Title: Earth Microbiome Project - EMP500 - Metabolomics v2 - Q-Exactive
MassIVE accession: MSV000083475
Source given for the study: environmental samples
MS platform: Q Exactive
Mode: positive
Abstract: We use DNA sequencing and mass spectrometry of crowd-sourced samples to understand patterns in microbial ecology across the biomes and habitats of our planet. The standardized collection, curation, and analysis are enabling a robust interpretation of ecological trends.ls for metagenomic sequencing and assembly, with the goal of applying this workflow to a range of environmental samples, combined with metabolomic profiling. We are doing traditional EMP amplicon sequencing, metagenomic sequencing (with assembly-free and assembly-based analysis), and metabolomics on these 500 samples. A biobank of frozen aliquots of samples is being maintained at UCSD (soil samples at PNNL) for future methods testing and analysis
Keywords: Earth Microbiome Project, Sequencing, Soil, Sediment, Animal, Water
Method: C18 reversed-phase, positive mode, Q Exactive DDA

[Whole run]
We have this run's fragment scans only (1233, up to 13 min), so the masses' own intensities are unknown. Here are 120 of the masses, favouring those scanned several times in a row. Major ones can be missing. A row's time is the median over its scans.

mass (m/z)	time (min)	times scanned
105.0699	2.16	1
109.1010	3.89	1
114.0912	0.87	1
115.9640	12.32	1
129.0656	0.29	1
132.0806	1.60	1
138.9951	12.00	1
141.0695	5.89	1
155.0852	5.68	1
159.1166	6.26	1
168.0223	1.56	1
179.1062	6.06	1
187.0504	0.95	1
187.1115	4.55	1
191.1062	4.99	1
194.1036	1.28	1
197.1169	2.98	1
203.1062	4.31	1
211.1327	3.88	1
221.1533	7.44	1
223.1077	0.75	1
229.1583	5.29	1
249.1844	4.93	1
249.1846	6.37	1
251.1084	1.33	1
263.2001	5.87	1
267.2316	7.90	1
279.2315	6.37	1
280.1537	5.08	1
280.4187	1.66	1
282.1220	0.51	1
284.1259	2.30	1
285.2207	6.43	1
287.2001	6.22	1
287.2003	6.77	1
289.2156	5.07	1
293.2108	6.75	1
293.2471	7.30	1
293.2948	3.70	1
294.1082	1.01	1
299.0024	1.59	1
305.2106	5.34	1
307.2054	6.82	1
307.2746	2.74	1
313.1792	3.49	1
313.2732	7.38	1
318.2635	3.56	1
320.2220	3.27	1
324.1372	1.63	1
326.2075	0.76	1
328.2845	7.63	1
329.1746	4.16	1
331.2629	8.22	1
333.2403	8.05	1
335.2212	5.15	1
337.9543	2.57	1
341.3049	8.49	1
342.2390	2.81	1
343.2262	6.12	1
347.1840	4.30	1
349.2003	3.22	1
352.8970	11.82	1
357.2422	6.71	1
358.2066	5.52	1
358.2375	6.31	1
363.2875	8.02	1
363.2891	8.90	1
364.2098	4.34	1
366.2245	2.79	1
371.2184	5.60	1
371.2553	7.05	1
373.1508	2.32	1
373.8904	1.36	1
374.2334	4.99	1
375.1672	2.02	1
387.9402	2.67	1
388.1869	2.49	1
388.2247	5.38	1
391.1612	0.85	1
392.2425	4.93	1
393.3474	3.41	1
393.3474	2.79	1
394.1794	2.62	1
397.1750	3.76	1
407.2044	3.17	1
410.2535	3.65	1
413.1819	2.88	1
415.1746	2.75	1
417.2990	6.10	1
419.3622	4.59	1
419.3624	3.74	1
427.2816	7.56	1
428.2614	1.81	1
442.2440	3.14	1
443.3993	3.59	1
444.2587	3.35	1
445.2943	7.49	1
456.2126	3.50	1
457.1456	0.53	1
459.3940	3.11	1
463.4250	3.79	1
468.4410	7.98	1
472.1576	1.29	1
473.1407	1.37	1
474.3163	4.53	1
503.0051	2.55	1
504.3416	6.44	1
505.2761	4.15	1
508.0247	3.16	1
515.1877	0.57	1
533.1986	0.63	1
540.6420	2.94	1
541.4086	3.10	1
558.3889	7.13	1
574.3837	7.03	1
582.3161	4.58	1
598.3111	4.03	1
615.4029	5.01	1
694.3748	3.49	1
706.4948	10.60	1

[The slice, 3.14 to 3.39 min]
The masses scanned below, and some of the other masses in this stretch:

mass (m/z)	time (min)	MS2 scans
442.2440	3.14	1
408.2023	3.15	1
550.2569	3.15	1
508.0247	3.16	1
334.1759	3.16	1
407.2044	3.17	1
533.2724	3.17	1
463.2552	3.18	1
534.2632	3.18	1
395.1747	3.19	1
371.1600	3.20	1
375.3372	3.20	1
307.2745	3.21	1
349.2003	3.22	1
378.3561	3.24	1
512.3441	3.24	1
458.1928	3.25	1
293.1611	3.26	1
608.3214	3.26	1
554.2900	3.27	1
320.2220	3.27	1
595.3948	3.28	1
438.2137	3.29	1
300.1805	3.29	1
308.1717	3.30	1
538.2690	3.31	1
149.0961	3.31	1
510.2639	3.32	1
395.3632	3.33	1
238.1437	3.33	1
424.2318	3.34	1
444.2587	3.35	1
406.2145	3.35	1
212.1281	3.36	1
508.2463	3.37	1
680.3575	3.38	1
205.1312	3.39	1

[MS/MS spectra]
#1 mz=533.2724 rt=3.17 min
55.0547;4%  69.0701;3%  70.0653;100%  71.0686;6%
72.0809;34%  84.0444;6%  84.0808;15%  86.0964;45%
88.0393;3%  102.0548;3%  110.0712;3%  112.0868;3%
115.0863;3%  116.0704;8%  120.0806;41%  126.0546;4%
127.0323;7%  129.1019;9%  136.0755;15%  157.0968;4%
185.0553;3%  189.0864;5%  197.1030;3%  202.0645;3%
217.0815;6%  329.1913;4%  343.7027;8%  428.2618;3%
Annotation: Ion formula probably C25H42KN4O6+. Another ion of the same compound would help confirm this.
Peak assignments: 70.0653 = C4H8N+; 72.0809 = C4H10N+; 84.0444 = C4H6NO+; 84.0808 = C5H10N+; 86.0964 = C5H12N+; 116.0704 = C5H10NO2+; 120.0806 = C8H10N+; 129.1019 = C6H13N2O+; 136.0755 = C8H10NO+; 157.0968 = C7H13N2O2+; 189.0864 = C7H13N2O4+; 217.0815 = C8H13N2O5+

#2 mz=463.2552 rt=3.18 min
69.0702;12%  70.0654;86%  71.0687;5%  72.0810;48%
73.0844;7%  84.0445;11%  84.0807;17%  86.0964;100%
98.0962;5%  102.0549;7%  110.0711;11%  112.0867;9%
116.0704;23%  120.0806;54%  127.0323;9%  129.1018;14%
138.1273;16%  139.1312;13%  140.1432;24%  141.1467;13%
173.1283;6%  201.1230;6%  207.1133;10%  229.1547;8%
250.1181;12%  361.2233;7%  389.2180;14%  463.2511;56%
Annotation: Low-mass fragments fit 173.1283 C8H17N2O2+, 140.1432 C9H18N+, 138.1273 C9H16N+, 129.1018 C6H13N2O+, 120.0806 C8H10N+, 116.0704 C5H10NO2+, 112.0867 C5H10N3+, 110.0711 C5H8N3+, 102.0549 C4H8NO2+, 98.0962 C6H12N+, 86.0964 C5H12N+, 84.0807 C5H10N+, 84.0445 C4H6NO+, 72.0810 C4H10N+, 70.0654 C4H8N+, 69.0702 C5H9+. Commonly read as 120.0806 (phenylalanine immonium), 86.0964 (leucine or isoleucine immonium), 84.0807 (lysine or pipecolate immonium), though other structures fit. No formula scored well. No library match.

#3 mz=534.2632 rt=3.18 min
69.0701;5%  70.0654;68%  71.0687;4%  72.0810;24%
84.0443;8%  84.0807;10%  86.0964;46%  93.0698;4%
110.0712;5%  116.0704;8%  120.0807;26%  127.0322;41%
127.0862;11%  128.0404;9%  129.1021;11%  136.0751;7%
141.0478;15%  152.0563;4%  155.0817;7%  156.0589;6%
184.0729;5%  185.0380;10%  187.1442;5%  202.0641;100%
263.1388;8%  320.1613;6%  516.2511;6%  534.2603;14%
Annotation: Low-mass fragments fit 155.0817 C7H11N2O2+, 136.0751 C8H10NO+, 129.1021 C6H13N2O+, 127.0862 C6H11N2O+, 120.0807 C8H10N+, 116.0704 C5H10NO2+, 86.0964 C5H12N+, 84.0807 C5H10N+, 84.0443 C4H6NO+, 72.0810 C4H10N+, 70.0654 C4H8N+, 69.0701 C5H9+. Commonly read as 120.0807 (phenylalanine immonium), 70.0654 (proline immonium), though other structures fit. Ranked ion formulas (unconfirmed): C27H40N3O6S+ 0.30. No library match.

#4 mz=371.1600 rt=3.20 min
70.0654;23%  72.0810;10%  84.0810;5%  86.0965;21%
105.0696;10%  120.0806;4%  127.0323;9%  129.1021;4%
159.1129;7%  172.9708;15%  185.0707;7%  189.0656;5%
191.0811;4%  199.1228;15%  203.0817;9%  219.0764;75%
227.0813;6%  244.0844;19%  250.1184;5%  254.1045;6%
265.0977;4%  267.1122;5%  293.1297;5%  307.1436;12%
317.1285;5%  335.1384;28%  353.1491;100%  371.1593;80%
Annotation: Ion formula probably C20H23N2O5+.
Peak assignments: 70.0654 = C4H8N+; 72.0810 = C4H10N+; 84.0810 = C5H10N+; 86.0965 = C5H12N+; 105.0696 = C8H9+; 120.0806 = C8H10N+; 159.1129 = C7H15N2O2+; 185.0707 = C11H9N2O+; 189.0656 = C10H9N2O2+; 191.0811 = C10H11N2O2+; 199.1228 = C13H15N2+; 203.0817 = C11H11N2O2+; 219.0764 = C11H11N2O3+; 227.0813 = C13H11N2O2+; 244.0844 = C13H12N2O3+•; 265.0977 = C16H13N2O2+; 267.1122 = C16H15N2O2+; 307.1436 = C19H19N2O2+ (CH2O2 + H2O lost); 317.1285 = C20H17N2O2+ (3 H2O lost); 335.1384 = C20H19N2O3+ (2 H2O lost); 353.1491 = C20H21N2O4+ (H2O lost); 371.1593 = C20H23N2O5+ precursor

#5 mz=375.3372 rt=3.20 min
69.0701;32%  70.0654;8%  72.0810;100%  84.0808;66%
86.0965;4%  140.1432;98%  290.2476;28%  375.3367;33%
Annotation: Ion C24H43N2O+, likely [M+H]+ of C24H42N2O; structure open.
Peak assignments: 69.0701 = C5H9+; 70.0654 = C4H8N+; 72.0810 = C4H10N+; 84.0808 = C5H10N+; 140.1432 = C9H18N+; 290.2476 = C19H32NO+ (C5H11N lost); 375.3367 = C24H43N2O+ precursor

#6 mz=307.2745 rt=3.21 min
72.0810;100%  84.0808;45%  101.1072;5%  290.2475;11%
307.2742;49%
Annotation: Ion C19H35N2O+, likely [M+H]+ of C19H34N2O; structure open.
Peak assignments: 72.0810 = C4H10N+; 84.0808 = C5H10N+; 101.1072 = C5H13N2+; 290.2475 = C19H32NO+ (NH3 lost); 307.2742 = C19H35N2O+ precursor
Ranked candidates for C19H34N2O [M+H]+: CC(C)=CCCC(C)=CCCC(C)=CC(=O)NCCCCN (in silico) 0.12; none of these 0.88

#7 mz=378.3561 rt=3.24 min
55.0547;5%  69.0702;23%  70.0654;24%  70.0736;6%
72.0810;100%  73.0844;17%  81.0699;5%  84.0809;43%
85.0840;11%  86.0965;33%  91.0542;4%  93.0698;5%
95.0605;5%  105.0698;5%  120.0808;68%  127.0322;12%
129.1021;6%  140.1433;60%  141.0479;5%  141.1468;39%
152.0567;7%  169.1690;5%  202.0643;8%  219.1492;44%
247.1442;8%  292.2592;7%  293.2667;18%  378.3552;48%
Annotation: Low-mass fragments fit 140.1433 C9H18N+, 129.1021 C6H13N2O+, 120.0808 C8H10N+, 105.0698 C8H9+, 95.0605 C5H7N2+, 86.0965 C5H12N+, 84.0809 C5H10N+, 72.0810 C4H10N+, 70.0654 C4H8N+, 69.0702 C5H9+. Commonly read as 120.0808 (phenylalanine immonium), 84.0809 (lysine or pipecolate immonium), 70.0654 (proline immonium), though other structures fit. No formula scored well. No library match.

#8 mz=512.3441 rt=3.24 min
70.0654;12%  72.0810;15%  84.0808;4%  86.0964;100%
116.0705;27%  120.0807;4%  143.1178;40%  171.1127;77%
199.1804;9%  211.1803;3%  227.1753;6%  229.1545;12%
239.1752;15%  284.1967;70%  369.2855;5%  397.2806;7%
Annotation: Ion C25H46N5O6+, likely [M+H]+ of C25H45N5O6; structure open.
Peak assignments: 70.0654 = C4H8N+; 72.0810 = C4H10N+; 86.0964 = C5H12N+; 116.0705 = C5H10NO2+; 120.0807 = C8H10N+; 143.1178 = C7H15N2O+; 171.1127 = C8H15N2O2+; 199.1804 = C11H23N2O+; 227.1753 = C12H23N2O2+; 229.1545 = C11H21N2O3+; 239.1752 = C13H23N2O2+; 284.1967 = C14H26N3O3+; 369.2855 = C19H37N4O3+; 397.2806 = C20H37N4O4+

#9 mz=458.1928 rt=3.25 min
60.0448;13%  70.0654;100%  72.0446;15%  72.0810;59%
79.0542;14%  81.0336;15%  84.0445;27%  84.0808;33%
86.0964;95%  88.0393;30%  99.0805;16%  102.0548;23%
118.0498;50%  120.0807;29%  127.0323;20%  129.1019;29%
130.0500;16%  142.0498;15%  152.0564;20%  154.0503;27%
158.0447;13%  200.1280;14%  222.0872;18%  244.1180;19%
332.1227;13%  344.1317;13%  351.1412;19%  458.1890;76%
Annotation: Low-mass fragments fit 158.0447 C6H8NO4+, 142.0498 C6H8NO3+, 130.0500 C5H8NO3+, 129.1019 C6H13N2O+, 120.0807 C8H10N+, 118.0498 C4H8NO3+, 102.0548 C4H8NO2+, 99.0805 C6H11O+, 88.0393 C3H6NO2+, 86.0964 C5H12N+, 84.0808 C5H10N+, 84.0445 C4H6NO+, 81.0336 C5H5O+, 79.0542 C6H7+, 72.0810 C4H10N+, 72.0446 C3H6NO+, 70.0654 C4H8N+, 60.0448 C2H6NO+. Commonly read as 120.0807 (phenylalanine immonium), 86.0964 (leucine or isoleucine immonium), 84.0808 (lysine or pipecolate immonium), though other structures fit. No formula scored well. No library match.

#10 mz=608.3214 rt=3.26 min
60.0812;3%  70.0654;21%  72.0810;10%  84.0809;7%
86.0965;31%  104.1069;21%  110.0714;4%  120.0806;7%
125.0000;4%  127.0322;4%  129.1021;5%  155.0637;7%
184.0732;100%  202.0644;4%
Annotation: Low-mass fragments fit 129.1021 C6H13N2O+, 120.0806 C8H10N+, 104.1069 C5H14NO+, 86.0965 C5H12N+, 84.0809 C5H10N+, 72.0810 C4H10N+, 70.0654 C4H8N+. Commonly read as 104.1069 (choline), 70.0654 (proline immonium), though other structures fit. No formula scored well. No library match.

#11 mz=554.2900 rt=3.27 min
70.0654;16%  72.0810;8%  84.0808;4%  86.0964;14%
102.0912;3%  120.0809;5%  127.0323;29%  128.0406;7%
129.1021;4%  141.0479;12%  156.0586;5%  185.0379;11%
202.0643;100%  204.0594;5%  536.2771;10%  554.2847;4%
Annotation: Low-mass fragments fit 120.0809 C8H10N+, 86.0964 C5H12N+, 72.0810 C4H10N+, 70.0654 C4H8N+. Commonly read as 70.0654 (proline immonium), though other structures fit. Ranked ion formulas (unconfirmed): C27H44N3O7S+ 0.11. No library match.

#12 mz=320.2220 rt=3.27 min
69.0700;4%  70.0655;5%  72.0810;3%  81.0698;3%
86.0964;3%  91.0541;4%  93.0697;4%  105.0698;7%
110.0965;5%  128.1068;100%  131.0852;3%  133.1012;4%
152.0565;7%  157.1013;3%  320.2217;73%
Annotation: Composition C19H30NO3+; not identified further.
Peak assignments: 70.0655 = C4H8N+; 91.0541 = C7H7+; 93.0697 = C7H9+; 105.0698 = C8H9+; 110.0965 = C7H12N+; 128.1068 = C7H14NO+; 320.2217 = C19H30NO3+ precursor

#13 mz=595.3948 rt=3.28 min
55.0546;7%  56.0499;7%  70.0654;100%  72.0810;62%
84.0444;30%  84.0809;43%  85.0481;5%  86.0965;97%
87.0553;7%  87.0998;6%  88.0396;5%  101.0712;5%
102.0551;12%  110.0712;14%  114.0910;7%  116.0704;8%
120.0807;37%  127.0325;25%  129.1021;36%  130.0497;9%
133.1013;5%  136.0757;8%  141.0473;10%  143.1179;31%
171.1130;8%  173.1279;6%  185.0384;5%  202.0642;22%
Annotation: Low-mass fragments fit 173.1279 C8H17N2O2+, 171.1130 C8H15N2O2+, 143.1179 C7H15N2O+, 136.0757 C8H10NO+, 133.1013 C10H13+, 130.0497 C5H8NO3+, 129.1021 C6H13N2O+, 120.0807 C8H10N+, 116.0704 C5H10NO2+, 114.0910 C6H12NO+, 110.0712 C5H8N3+, 102.0551 C4H8NO2+, 101.0712 C4H9N2O+, 88.0396 C3H6NO2+, 87.0553 C3H7N2O+, 86.0965 C5H12N+, 84.0809 C5H10N+, 84.0444 C4H6NO+, 72.0810 C4H10N+, 70.0654 C4H8N+, 56.0499 C3H6N+, 55.0546 C4H7+. Commonly read as 120.0807 (phenylalanine immonium), 86.0965 (leucine or isoleucine immonium), 84.0809 (lysine or pipecolate immonium), though other structures fit. Ranked ion formulas (unconfirmed): C32H55N2O8+ 0.40. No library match.

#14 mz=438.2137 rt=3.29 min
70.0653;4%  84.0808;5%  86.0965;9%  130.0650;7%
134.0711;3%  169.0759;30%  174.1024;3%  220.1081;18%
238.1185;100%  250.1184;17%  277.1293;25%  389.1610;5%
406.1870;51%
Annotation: Ion formula probably C23H28N5O4+.
Peak assignments: 70.0653 = C4H8N+; 84.0808 = C5H10N+; 86.0965 = C5H12N+; 130.0650 = C9H8N+; 169.0759 = C11H9N2+; 220.1081 = C11H14N3O2+; 238.1185 = C11H16N3O3+; 250.1184 = C12H16N3O3+; 277.1293 = C13H17N4O3+; 389.1610 = C22H21N4O3+; 406.1870 = C22H24N5O3+ (CH4O lost)

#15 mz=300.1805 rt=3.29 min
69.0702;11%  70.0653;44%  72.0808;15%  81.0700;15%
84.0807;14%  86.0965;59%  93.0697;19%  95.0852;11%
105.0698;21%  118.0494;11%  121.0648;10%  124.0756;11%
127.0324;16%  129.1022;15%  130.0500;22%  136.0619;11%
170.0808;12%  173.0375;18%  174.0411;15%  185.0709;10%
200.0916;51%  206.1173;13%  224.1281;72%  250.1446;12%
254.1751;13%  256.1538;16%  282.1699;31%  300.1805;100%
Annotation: Composition C15H26NO5+; not identified further.
Peak assignments: 69.0702 = C5H9+; 70.0653 = C4H8N+; 72.0808 = C4H10N+; 81.0700 = C6H9+; 84.0807 = C5H10N+; 86.0965 = C5H12N+; 93.0697 = C7H9+; 95.0852 = C7H11+; 105.0698 = C8H9+; 118.0494 = C4H8NO3+; 121.0648 = C8H9O+; 124.0756 = C7H10NO+; 130.0500 = C5H8NO3+; 170.0808 = C8H12NO3+; 200.0916 = C9H14NO4+; 206.1173 = C12H16NO2+; 224.1281 = C12H18NO3+ (C3H8O2 lost); 254.1751 = C14H24NO3+ (CH2O2 lost); 256.1538 = C13H22NO4+ (C2H4O lost); 282.1699 = C15H24NO4+ (H2O lost); 300.1805 = C15H26NO5+ precursor

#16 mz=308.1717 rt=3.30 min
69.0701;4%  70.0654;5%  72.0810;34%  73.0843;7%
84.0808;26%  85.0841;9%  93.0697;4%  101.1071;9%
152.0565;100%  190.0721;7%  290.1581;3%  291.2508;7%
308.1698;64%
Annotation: Ion C14H22N5O3+, likely [M+H]+ of C14H21N5O3; structure open. A better scan would help confirm this.
Peak assignments: 70.0654 = C4H8N+; 72.0810 = C4H10N+; 84.0808 = C5H10N+; 101.1071 = C5H13N2+; 152.0565 = C5H6N5O+; 190.0721 = C8H8N5O+; 308.1698 = C14H22N5O3+ precursor
Ranked candidates for C14H21N5O3 [M+H]+: 1,N2-Trans-4-hydroxy-2-nonenal-guanine, CCCCCC(O)C1CC(O)n2c(nc3nc[nH]c3c2=O)N1 0.14; O=C(CCCCCCCCO)Nc1nc2[nH]cnc2c(=O)[nH]1 (in silico) 0.04; none of these 0.82

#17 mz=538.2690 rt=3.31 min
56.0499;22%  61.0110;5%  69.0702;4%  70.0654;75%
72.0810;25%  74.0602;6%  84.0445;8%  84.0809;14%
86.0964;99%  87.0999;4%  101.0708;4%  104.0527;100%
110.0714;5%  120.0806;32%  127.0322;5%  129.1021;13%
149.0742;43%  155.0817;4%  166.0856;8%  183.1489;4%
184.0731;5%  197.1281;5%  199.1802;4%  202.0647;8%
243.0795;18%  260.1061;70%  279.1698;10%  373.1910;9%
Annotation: Ion C25H40N5O6S+, likely [M+H]+ of C25H39N5O6S; structure open. Class: Polypeptides.
Peak assignments: 56.0499 = C3H6N+; 61.0110 = C2H5S+; 69.0702 = C5H9+; 70.0654 = C4H8N+; 72.0810 = C4H10N+; 74.0602 = C3H8NO+; 84.0445 = C4H6NO+; 84.0809 = C5H10N+; 86.0964 = C5H12N+; 104.0527 = C4H10NS+; 110.0714 = C5H8N3+; 120.0806 = C8H10N+; 127.0322 = C5H7N2S+; 129.1021 = C6H13N2O+; 149.0742 = C5H13N2OS+; 155.0817 = C7H11N2O2+; 166.0856 = C9H12NO2+; 197.1281 = C10H17N2O2+; 199.1802 = C11H23N2O+; 279.1698 = C15H23N2O3+

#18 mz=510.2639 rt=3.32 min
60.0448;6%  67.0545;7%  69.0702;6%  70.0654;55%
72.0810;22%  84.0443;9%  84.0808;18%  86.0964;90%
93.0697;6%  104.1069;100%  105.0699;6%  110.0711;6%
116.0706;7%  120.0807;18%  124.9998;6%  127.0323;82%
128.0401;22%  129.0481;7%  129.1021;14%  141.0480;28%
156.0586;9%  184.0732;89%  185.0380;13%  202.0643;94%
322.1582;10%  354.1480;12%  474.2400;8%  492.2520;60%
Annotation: Low-mass fragments fit 129.1021 C6H13N2O+, 120.0807 C8H10N+, 116.0706 C5H10NO2+, 110.0711 C5H8N3+, 105.0699 C8H9+, 104.1069 C5H14NO+, 93.0697 C7H9+, 86.0964 C5H12N+, 84.0808 C5H10N+, 84.0443 C4H6NO+, 72.0810 C4H10N+, 70.0654 C4H8N+, 69.0702 C5H9+, 67.0545 C5H7+, 60.0448 C2H6NO+. Commonly read as 120.0807 (phenylalanine immonium), 104.1069 (choline), 84.0808 (lysine or pipecolate immonium), though other structures fit. Ranked ion formulas (unconfirmed): C25H40N3O6S+ 0.10. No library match.

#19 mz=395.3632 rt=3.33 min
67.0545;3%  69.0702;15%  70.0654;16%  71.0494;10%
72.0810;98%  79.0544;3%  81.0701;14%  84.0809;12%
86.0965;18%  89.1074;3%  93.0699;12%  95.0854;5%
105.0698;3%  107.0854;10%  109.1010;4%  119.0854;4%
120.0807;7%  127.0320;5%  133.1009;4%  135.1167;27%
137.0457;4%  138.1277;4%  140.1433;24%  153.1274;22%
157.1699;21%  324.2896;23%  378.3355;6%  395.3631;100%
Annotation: Ion formula probably C24H47N2O2+.
Peak assignments: 69.0702 = C5H9+; 70.0654 = C4H8N+; 71.0494 = C4H7O+; 72.0810 = C4H10N+; 81.0701 = C6H9+; 84.0809 = C5H10N+; 86.0965 = C5H12N+; 93.0699 = C7H9+; 95.0854 = C7H11+; 107.0854 = C8H11+; 109.1010 = C8H13+; 119.0854 = C9H11+; 120.0807 = C8H10N+; 135.1167 = C10H15+; 138.1277 = C9H16N+; 140.1433 = C9H18N+; 153.1274 = C10H17O+; 157.1699 = C9H21N2+; 324.2896 = C20H38NO2+ (C4H9N lost); 378.3355 = C24H44NO2+ (NH3 lost); 395.3631 = C24H47N2O2+ precursor

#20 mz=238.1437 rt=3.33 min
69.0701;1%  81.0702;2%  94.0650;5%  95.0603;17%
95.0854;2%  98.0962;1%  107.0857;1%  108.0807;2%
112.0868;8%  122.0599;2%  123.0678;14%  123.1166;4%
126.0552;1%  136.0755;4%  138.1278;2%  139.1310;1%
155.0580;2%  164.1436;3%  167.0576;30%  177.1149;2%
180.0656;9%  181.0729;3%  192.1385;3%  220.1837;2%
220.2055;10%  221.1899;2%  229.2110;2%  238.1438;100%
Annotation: Ion formula probably C13H20NO3+.
Peak assignments: 69.0701 = C5H9+; 81.0702 = C6H9+; 94.0650 = C6H8N+; 95.0854 = C7H11+; 98.0962 = C6H12N+; 107.0857 = C8H11+; 108.0807 = C7H10N+; 122.0599 = C7H8NO+; 123.0678 = C7H9NO+•; 123.1166 = C9H15+; 126.0552 = C6H8NO2+; 136.0755 = C8H10NO+; 138.1278 = C9H16N+; 164.1436 = C11H18N+ (C2H2O3 lost); 167.0576 = C8H9NO3+•; 180.0656 = C9H10NO3+ (C4H10 lost); 192.1385 = C12H18NO+ (CH2O2 lost); 238.1438 = C13H20NO3+ precursor

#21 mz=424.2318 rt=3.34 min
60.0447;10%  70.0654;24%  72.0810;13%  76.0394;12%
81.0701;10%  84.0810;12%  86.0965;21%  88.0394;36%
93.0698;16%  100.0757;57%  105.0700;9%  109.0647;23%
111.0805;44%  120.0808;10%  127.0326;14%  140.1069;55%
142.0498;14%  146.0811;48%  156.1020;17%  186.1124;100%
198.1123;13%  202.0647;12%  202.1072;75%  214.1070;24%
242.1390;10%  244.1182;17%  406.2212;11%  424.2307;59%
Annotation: C22H34NO7+ fits the precursor's mass; [M+H]+ of C22H33NO7. Structure not assigned.
Peak assignments: 60.0447 = C2H6NO+; 70.0654 = C4H8N+; 72.0810 = C4H10N+; 76.0394 = C2H6NO2+; 81.0701 = C6H9+; 84.0810 = C5H10N+; 86.0965 = C5H12N+; 88.0394 = C3H6NO2+; 93.0698 = C7H9+; 100.0757 = C5H10NO+; 105.0700 = C8H9+; 109.0647 = C7H9O+; 111.0805 = C7H11O+; 120.0808 = C8H10N+; 140.1069 = C8H14NO+; 142.0498 = C6H8NO3+; 146.0811 = C6H12NO3+; 156.1020 = C8H14NO2+; 186.1124 = C9H16NO3+; 198.1123 = C10H16NO3+; 202.0647 = C15H8N+; 202.1072 = C9H16NO4+; 214.1070 = C10H16NO4+; 242.1390 = C12H20NO4+; 244.1182 = C11H18NO5+; 406.2212 = C22H32NO6+ (H2O lost); 424.2307 = C22H34NO7+ precursor

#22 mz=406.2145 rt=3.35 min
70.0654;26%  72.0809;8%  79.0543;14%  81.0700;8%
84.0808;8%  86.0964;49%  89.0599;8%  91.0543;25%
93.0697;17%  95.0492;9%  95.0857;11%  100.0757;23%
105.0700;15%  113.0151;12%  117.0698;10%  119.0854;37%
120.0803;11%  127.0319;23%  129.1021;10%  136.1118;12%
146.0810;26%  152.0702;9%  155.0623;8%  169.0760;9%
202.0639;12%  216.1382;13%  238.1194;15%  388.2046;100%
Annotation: Losses from the precursor: H2O to 388.2046. Low-mass fragments fit 152.0702 C8H10NO2+, 146.0810 C6H12NO3+, 136.1118 C9H14N+, 129.1021 C6H13N2O+, 120.0803 C8H10N+, 119.0854 C9H11+, 117.0698 C9H9+, 105.0700 C8H9+, 100.0757 C5H10NO+, 95.0857 C7H11+, 95.0492 C6H7O+, 93.0697 C7H9+, 91.0543 C7H7+, 89.0599 C4H9O2+, 86.0964 C5H12N+, 84.0808 C5H10N+, 81.0700 C6H9+, 79.0543 C6H7+, 72.0809 C4H10N+, 70.0654 C4H8N+. Commonly read as 91.0543 (benzyl or tropylium), 86.0964 (leucine or isoleucine immonium), 70.0654 (proline immonium), though other structures fit. Ranked ion formulas (unconfirmed): C21H32N3O3S+ 0.20. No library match.

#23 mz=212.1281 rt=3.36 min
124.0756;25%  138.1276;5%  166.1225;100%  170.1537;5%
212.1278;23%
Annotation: Ion C11H18NO3+, likely [M+H]+ of C11H17NO3; structure open. Class: Carboxylic acids and derivatives.
Peak assignments: 124.0756 = C7H10NO+ (C4H8O2 lost); 138.1276 = C9H16N+ (C2H2O3 lost); 166.1225 = C10H16NO+ (CH2O2 lost); 212.1278 = C11H18NO3+ precursor
Ranked candidates for C11H17NO3 [M+H]+: 4-methyl-2-(pent-4-ynoylamino)pentanoic acid, C#CCCC(=O)NC(CC(C)C)C(=O)O 0.41; none of these 0.59

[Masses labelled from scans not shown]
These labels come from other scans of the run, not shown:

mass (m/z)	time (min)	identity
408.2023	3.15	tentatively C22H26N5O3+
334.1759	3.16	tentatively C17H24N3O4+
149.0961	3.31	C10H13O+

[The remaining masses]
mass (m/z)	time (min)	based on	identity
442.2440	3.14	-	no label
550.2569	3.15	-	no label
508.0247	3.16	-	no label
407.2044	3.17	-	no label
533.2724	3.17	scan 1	tentatively C25H42KN4O6+
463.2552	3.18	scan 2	no label
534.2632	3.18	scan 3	no label
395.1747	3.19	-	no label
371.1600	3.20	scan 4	tentatively C20H23N2O5+
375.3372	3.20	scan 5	probably C24H42N2O [M+H]+
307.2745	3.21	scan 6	probably C19H34N2O [M+H]+
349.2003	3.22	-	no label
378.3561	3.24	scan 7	no label
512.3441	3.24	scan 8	probably C25H45N5O6 [M+H]+
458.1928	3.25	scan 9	no label
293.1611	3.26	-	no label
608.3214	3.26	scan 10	no label
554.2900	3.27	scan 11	no label
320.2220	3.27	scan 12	C19H30NO3+
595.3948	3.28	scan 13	no label
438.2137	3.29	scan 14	tentatively C23H28N5O4+
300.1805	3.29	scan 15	C15H26NO5+
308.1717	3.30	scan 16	probably C14H21N5O3 [M+H]+
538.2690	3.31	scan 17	probably C25H39N5O6S [M+H]+
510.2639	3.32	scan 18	no label
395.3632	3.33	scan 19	tentatively C24H47N2O2+
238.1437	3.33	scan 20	tentatively C13H20NO3+
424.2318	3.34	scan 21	probably C22H33NO7 [M+H]+
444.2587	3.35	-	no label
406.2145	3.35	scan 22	no label
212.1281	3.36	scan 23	probably C11H17NO3 [M+H]+
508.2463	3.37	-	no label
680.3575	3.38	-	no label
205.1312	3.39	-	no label